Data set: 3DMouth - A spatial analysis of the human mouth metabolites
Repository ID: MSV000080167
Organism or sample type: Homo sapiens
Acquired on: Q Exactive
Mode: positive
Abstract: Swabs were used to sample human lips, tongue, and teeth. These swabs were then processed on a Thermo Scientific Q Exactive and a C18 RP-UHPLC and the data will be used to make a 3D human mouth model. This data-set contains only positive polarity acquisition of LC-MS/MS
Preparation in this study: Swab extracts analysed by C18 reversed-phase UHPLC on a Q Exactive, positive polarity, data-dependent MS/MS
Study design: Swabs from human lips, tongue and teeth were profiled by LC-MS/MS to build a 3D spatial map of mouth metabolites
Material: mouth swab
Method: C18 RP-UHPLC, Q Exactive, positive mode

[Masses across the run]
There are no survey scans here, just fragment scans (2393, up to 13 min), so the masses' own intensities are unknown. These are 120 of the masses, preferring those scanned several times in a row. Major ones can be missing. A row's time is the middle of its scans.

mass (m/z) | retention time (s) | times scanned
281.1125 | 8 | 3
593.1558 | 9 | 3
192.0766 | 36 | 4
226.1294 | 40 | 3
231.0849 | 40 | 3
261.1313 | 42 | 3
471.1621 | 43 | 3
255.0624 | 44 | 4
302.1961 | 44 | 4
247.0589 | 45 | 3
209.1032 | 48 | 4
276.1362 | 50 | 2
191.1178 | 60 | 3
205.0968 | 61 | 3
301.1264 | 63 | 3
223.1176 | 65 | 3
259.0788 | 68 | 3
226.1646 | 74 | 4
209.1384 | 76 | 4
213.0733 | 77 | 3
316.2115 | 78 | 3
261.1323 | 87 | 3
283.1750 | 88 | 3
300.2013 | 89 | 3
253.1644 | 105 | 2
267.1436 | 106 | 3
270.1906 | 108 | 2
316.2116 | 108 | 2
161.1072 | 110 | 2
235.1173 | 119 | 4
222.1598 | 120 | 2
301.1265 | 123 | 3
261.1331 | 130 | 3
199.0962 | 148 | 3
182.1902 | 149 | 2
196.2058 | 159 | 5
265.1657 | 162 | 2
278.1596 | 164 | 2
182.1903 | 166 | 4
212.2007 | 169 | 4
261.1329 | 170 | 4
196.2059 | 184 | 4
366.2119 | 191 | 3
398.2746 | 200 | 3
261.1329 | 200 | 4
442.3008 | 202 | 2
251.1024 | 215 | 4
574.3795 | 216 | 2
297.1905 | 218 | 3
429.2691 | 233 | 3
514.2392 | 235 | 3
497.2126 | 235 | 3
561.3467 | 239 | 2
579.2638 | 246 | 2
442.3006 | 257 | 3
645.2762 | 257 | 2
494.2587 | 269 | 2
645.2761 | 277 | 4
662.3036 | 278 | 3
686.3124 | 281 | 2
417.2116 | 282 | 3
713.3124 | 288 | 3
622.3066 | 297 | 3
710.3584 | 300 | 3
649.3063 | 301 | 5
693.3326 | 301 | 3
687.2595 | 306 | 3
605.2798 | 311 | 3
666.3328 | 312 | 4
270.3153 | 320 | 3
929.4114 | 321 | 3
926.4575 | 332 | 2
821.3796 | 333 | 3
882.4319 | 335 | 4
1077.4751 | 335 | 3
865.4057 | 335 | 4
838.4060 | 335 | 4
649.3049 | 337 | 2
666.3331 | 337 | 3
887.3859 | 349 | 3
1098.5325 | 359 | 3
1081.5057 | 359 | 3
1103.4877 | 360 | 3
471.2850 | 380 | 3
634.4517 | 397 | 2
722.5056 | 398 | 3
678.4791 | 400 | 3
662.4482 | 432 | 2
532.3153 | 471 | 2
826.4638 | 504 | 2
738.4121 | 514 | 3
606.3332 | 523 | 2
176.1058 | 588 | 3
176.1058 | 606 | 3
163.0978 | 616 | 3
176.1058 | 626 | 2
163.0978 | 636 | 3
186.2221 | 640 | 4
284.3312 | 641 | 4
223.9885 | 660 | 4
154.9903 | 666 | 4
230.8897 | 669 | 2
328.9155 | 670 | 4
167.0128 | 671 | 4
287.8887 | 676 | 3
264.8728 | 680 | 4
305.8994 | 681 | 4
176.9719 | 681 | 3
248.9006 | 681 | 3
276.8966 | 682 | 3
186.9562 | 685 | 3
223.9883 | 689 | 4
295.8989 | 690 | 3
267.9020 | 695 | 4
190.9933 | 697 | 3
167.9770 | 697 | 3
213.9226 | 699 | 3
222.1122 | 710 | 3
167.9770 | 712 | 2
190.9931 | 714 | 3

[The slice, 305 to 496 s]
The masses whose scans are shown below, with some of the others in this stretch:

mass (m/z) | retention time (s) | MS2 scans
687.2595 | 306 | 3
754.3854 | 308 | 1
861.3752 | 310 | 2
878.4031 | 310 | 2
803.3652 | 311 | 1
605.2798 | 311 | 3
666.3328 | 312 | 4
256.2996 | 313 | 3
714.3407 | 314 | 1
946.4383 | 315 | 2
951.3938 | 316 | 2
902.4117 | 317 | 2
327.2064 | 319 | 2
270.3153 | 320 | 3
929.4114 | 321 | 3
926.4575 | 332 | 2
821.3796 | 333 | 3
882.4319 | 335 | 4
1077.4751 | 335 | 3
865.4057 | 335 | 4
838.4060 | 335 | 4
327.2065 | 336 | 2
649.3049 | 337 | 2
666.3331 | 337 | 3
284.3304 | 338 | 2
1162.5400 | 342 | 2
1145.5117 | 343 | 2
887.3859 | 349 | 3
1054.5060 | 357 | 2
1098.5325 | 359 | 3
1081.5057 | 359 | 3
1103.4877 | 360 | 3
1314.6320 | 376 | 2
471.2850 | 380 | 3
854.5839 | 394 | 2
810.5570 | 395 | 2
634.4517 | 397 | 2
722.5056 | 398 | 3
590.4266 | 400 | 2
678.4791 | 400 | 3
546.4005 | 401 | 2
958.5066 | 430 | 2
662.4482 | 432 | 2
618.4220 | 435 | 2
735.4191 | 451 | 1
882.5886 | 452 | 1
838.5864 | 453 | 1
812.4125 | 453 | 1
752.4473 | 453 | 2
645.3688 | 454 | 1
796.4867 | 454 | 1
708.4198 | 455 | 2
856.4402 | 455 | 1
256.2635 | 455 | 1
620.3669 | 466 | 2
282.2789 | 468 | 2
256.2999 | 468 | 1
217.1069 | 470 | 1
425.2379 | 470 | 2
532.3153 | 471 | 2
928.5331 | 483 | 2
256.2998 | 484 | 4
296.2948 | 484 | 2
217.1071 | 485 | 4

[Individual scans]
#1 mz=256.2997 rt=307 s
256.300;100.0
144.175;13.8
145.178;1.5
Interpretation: Ion formula C17H38N+; adduct and structure open. Confidence 1.00. Likely class: Organonitrogen compounds.
Peak assignments: 144.175 C9H22N+; 256.300 C17H38N+ (precursor)

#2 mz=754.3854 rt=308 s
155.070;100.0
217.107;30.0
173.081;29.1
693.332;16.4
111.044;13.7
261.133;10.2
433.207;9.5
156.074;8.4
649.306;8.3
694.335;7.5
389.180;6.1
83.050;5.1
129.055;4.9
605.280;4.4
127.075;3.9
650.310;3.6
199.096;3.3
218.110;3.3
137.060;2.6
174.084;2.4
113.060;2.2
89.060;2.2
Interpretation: Likely formula C34H56O17 ([M+NH4]+, ion C34H60NO17+). Confidence 0.84.
Peak assignments: 83.050 C5H7O+; 111.044 C6H7O2+; 129.055 C6H9O3+; 173.081 C8H13O4+; 217.107 C10H17O5+; 261.133 C12H21O6+; 389.180 C18H29O9+; 433.207 C20H33O10+; 605.280 C28H45O14+; 649.306 C30H49O15+; 693.332 C32H53O16+

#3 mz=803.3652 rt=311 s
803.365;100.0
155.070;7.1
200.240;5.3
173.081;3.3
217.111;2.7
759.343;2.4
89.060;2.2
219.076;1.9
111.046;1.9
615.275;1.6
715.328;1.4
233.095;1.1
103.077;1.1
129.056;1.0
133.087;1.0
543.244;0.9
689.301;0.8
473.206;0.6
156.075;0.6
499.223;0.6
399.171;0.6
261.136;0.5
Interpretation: Low-mass fragments fit 111.046 C6H7O2+, 103.077 C5H11O2+, 89.060 C4H9O2+. Possible markers: 89.060 (polyethylene glycol unit).

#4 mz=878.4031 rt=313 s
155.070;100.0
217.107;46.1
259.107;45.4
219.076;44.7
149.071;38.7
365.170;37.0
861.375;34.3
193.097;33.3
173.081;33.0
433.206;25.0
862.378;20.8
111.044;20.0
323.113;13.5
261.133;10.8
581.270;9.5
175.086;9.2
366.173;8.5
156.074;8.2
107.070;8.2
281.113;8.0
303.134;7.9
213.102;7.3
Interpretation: Ion formula probably C41H60N5O16+. Confidence 0.58.
Peak assignments: 107.070 C4H11O3+; 111.044 C6H7O2+; 149.071 C8H9N2O+; 173.081 C8H13O4+; 193.097 C10H13N2O2+; 213.102 C13H13N2O+; 219.076 C11H11N2O3+; 259.107 C14H15N2O3+; 281.113 C13H17N2O5+; 861.375 C41H57N4O16+; 862.378 C40H56N5O16+

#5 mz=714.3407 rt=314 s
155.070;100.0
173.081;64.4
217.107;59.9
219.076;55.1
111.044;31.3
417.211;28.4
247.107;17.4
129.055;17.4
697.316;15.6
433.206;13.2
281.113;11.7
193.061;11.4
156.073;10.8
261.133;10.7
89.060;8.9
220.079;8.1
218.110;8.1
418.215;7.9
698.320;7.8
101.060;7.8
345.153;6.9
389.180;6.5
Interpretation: Neutral losses: NH3 to 697.316. Low-mass fragments fit 89.060 C4H9O2+.

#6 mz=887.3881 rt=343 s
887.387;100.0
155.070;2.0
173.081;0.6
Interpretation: Likely formula C40H64O20 ([M+Na]+, ion C40H64NaO20+). This ion alone may not settle the call. Confidence 0.84.
Peak assignments: 173.081 C8H13O4+; 887.387 C40H64NaO20+ (precursor)

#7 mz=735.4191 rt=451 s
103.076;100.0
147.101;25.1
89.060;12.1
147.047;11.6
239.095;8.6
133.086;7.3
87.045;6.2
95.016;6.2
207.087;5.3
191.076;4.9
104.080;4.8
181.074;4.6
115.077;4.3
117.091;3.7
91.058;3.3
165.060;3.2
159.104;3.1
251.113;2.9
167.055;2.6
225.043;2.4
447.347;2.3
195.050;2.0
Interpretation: Low-mass fragments fit 89.060 C4H9O2+, 87.045 C4H7O2+.

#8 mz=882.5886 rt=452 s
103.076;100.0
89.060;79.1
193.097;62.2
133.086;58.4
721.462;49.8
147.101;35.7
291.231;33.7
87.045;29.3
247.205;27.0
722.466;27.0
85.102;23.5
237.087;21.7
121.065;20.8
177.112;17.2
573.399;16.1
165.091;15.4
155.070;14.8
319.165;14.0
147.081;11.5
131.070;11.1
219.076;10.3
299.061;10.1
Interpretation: Low-mass fragments fit 89.060 C4H9O2+, 87.045 C4H7O2+, 85.102 C6H13+. Possible markers: 89.060 (polyethylene glycol unit).

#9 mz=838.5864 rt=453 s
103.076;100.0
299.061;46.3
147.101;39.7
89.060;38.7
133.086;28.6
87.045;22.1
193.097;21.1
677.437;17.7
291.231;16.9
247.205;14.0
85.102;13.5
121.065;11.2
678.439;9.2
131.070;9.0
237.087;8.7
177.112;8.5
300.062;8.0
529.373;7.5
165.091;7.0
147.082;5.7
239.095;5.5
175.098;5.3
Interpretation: Low-mass fragments fit 89.060 C4H9O2+, 87.045 C4H7O2+, 85.102 C6H13+. Possible markers: 89.060 (polyethylene glycol unit).

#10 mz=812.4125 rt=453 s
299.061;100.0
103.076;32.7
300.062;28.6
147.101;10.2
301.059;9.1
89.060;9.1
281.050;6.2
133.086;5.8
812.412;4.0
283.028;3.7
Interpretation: Likely siloxane background ion. Confidence 0.95.

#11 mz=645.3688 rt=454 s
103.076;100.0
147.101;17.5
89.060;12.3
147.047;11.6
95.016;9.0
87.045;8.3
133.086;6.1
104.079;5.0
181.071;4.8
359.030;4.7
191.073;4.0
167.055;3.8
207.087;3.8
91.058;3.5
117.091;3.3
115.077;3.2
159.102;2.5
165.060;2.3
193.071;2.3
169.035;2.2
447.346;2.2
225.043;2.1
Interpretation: Low-mass fragments fit 89.060 C4H9O2+, 87.045 C4H7O2+.

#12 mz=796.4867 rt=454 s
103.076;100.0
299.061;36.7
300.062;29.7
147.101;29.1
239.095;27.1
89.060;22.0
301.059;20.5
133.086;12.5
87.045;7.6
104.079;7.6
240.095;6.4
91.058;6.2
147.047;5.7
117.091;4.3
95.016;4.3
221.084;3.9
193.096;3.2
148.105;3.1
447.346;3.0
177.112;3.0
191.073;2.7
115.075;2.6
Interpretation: Ion formula probably C35H74NO18+. Confidence 0.75.
Peak assignments: 87.045 C4H7O2+; 89.060 C4H9O2+; 103.076 C5H11O2+; 117.091 C6H13O2+; 147.101 C7H15O3+; 299.061 C9H15O11+

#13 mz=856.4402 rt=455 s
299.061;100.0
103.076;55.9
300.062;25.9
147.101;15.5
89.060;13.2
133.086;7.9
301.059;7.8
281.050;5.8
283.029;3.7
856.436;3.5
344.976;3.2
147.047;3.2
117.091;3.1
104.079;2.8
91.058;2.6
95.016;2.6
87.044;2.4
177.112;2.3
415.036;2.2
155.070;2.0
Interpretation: Likely siloxane background ion. Confidence 0.95.

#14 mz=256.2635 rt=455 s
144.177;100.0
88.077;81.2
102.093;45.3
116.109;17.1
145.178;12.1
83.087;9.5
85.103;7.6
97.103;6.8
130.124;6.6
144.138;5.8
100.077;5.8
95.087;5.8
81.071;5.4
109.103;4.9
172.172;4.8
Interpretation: Low-mass fragments fit 130.124 C7H16NO+, 116.109 C6H14NO+, 102.093 C5H12NO+, 100.077 C5H10NO+, 97.103 C7H13+, 88.077 C4H10NO+, 85.103 C6H13+, 83.087 C6H11+.

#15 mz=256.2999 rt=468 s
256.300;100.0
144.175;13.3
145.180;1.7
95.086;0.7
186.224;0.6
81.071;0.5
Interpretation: Ion formula C17H38N+; adduct and structure open. Confidence 1.00. Likely class: Organonitrogen compounds.
Peak assignments: 144.175 C9H22N+; 256.300 C17H38N+ (precursor)

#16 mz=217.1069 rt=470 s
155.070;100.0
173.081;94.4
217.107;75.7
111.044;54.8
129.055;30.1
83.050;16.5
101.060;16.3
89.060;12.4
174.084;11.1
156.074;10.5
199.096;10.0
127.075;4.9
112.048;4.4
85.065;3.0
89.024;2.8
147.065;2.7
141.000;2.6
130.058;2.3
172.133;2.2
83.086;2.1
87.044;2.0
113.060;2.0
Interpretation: Ion formula C10H17O5+; adduct and structure open. Confidence 0.99.
Peak assignments: 83.050 C5H7O+; 89.060 C4H9O2+; 101.060 C5H9O2+; 111.044 C6H7O2+; 127.075 C7H11O2+; 129.055 C6H9O3+; 173.081 C8H13O4+; 199.096 C10H15O4+; 217.107 C10H17O5+ (precursor)

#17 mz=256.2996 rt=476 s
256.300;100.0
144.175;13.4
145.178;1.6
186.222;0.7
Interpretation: Ion formula C17H38N+; adduct and structure open. Confidence 1.00. Likely class: Organonitrogen compounds.
Peak assignments: 144.175 C9H22N+; 186.222 C12H28N+; 256.300 C17H38N+ (precursor)

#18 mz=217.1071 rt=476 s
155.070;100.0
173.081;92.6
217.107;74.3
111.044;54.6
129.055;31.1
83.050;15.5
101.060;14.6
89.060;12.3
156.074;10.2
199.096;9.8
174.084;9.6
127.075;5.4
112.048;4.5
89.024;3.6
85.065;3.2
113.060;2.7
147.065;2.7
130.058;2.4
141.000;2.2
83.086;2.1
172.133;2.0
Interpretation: Ion formula C10H17O5+; adduct and structure open. Confidence 0.99.
Peak assignments: 83.050 C5H7O+; 89.060 C4H9O2+; 101.060 C5H9O2+; 111.044 C6H7O2+; 127.075 C7H11O2+; 129.055 C6H9O3+; 173.081 C8H13O4+; 199.096 C10H15O4+; 217.107 C10H17O5+ (precursor)

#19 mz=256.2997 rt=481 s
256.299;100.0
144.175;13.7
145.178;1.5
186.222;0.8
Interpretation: Ion formula C17H38N+; adduct and structure open. Confidence 1.00. Likely class: Organonitrogen compounds.
Peak assignments: 144.175 C9H22N+; 186.222 C12H28N+; 256.299 C17H38N+ (precursor)

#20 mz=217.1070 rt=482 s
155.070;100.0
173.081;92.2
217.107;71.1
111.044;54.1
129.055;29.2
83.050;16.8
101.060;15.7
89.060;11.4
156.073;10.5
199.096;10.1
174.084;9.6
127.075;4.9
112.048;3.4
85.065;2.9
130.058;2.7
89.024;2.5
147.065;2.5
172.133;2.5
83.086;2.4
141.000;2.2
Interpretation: Ion formula C10H17O5+; adduct and structure open. Confidence 0.99.
Peak assignments: 83.050 C5H7O+; 89.060 C4H9O2+; 101.060 C5H9O2+; 111.044 C6H7O2+; 127.075 C7H11O2+; 129.055 C6H9O3+; 173.081 C8H13O4+; 199.096 C10H15O4+; 217.107 C10H17O5+ (precursor)

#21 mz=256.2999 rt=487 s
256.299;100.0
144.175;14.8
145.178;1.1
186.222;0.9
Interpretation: Ion formula C17H38N+; adduct and structure open. Confidence 1.00. Likely class: Organonitrogen compounds.
Peak assignments: 144.175 C9H22N+; 186.222 C12H28N+; 256.299 C17H38N+ (precursor)

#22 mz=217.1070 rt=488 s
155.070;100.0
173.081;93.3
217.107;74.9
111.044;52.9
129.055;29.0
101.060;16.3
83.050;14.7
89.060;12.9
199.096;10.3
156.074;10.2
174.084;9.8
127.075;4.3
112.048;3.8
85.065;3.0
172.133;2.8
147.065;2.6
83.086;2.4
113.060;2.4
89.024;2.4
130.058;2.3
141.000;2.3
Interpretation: Ion formula C10H17O5+; adduct and structure open. Confidence 0.99.
Peak assignments: 83.050 C5H7O+; 89.060 C4H9O2+; 101.060 C5H9O2+; 111.044 C6H7O2+; 127.075 C7H11O2+; 129.055 C6H9O3+; 173.081 C8H13O4+; 199.096 C10H15O4+; 217.107 C10H17O5+ (precursor)

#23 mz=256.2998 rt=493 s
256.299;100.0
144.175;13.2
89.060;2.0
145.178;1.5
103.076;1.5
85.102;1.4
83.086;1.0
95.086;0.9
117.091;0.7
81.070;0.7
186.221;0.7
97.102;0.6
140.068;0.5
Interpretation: Ion formula C17H38N+; adduct and structure open. Confidence 1.00.
Peak assignments: 83.086 C6H11+; 85.102 C6H13+; 97.102 C7H13+; 144.175 C9H22N+; 186.221 C12H28N+; 256.299 C17H38N+ (precursor)

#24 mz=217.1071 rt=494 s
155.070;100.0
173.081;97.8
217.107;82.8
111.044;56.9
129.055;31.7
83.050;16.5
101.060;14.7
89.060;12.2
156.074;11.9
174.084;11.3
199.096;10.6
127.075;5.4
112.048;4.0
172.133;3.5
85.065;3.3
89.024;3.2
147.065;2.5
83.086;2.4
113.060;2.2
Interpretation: Ion formula C10H17O5+; adduct and structure open. Confidence 0.99.
Peak assignments: 83.050 C5H7O+; 89.060 C4H9O2+; 101.060 C5H9O2+; 111.044 C6H7O2+; 127.075 C7H11O2+; 129.055 C6H9O3+; 173.081 C8H13O4+; 199.096 C10H15O4+; 217.107 C10H17O5+ (precursor)

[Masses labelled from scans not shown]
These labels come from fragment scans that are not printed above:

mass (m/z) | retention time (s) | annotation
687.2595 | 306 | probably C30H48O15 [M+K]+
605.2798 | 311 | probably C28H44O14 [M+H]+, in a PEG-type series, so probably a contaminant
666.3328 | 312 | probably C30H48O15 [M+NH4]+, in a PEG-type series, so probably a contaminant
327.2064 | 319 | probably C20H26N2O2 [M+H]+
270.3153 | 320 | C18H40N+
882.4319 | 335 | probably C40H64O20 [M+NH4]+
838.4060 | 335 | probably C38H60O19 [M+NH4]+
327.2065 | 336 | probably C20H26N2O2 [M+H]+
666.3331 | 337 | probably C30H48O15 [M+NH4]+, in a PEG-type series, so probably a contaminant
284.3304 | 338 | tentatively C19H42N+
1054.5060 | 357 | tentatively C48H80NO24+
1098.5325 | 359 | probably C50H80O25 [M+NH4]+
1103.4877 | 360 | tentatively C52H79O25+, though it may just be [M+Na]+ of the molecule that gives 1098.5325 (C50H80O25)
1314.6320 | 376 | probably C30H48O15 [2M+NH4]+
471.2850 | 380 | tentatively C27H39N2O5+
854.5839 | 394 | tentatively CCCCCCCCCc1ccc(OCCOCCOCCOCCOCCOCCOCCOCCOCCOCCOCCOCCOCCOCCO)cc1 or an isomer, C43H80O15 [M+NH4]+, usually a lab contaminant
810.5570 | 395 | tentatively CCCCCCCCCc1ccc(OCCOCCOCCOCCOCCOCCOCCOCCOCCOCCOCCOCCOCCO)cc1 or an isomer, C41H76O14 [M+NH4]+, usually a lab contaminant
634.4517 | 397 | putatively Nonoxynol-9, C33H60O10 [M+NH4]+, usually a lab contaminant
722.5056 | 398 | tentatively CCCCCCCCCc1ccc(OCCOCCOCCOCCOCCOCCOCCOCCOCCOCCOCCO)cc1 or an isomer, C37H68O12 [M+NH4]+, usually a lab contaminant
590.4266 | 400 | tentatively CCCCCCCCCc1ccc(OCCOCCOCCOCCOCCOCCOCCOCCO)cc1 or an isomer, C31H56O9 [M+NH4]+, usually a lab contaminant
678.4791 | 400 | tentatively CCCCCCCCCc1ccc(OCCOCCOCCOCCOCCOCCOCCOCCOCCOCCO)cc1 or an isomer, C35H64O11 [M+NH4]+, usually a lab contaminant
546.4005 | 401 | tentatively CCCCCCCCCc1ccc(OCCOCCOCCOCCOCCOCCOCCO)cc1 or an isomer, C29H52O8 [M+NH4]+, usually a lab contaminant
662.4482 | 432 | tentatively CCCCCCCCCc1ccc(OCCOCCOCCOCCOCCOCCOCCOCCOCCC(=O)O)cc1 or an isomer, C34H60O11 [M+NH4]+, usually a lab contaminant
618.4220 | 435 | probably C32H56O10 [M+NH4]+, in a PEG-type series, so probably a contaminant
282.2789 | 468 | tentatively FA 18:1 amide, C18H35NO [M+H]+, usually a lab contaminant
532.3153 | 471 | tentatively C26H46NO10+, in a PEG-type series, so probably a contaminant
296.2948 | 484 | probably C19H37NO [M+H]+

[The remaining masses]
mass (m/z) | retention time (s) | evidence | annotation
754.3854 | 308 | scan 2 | probably C34H56O17 [M+NH4]+, in a PEG-type series, so probably a contaminant
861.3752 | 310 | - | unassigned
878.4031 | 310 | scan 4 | tentatively C41H60N5O16+
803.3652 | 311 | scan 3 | unassigned
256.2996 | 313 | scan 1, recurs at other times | C17H38N+ (perhaps background, or a peak's tail)
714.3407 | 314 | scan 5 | unassigned
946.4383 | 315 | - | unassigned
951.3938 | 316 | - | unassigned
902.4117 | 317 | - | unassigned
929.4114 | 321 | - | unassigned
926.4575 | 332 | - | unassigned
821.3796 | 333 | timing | probably [M+H]+ of the molecule that gives 838.4060 (C38H60O19)
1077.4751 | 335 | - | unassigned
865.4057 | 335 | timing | probably [M+H]+ of the molecule that gives 882.4319 (C40H64O20)
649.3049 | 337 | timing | probably [M+H]+ of the molecule that gives 666.3331 (C30H48O15), in a PEG-type series, so probably a contaminant
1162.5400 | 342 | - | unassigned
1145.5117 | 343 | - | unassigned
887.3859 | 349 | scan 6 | probably C40H64O20 [M+Na]+
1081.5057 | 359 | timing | probably [M+H]+ of the molecule that gives 1098.5325 (C50H80O25)
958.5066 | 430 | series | probably an ethoxylated polymer, in a series 44.026 Da apart in neutral mass
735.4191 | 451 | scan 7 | unassigned
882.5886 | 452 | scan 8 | unassigned
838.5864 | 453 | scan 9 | unassigned
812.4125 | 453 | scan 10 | probably a siloxane background ion, in a PEG-type series, so probably a contaminant
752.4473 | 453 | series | probably an ethoxylated polymer, in a series 44.026 Da apart in neutral mass
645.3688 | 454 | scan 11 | unassigned
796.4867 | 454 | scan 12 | tentatively C35H74NO18+
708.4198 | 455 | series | probably an ethoxylated polymer, in a series 44.026 Da apart in neutral mass
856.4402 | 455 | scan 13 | probably a siloxane background ion, in a PEG-type series, so probably a contaminant
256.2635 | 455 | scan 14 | unassigned
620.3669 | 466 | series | probably an ethoxylated polymer, in a series 44.026 Da apart in neutral mass
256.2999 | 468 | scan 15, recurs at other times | C17H38N+ (perhaps background, or a peak's tail)
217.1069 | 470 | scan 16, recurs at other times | C10H17O5+ (perhaps background, or a peak's tail)
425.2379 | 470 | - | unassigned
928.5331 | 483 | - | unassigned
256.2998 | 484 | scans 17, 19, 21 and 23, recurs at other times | C17H38N+ (perhaps background, or a peak's tail)
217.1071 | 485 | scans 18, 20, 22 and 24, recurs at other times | C10H17O5+ (perhaps background, or a peak's tail)

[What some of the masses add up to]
- At 335 s, 2 masses probably come from one molecule, C40H64O20: 882.4319 [M+NH4]+ and 865.4057 [M+H]+.
- At 335 s, 2 masses probably come from one molecule, C38H60O19: 838.4060 [M+NH4]+ and 821.3796 [M+H]+.
- At 337 s, 2 masses probably come from one molecule, C30H48O15, in a PEG-type series, so probably a contaminant: 666.3331 [M+NH4]+ and 649.3049 [M+H]+.
- At 359 s, 2 masses probably come from one molecule, C50H80O25: 1098.5325 [M+NH4]+ and 1081.5057 [M+H]+.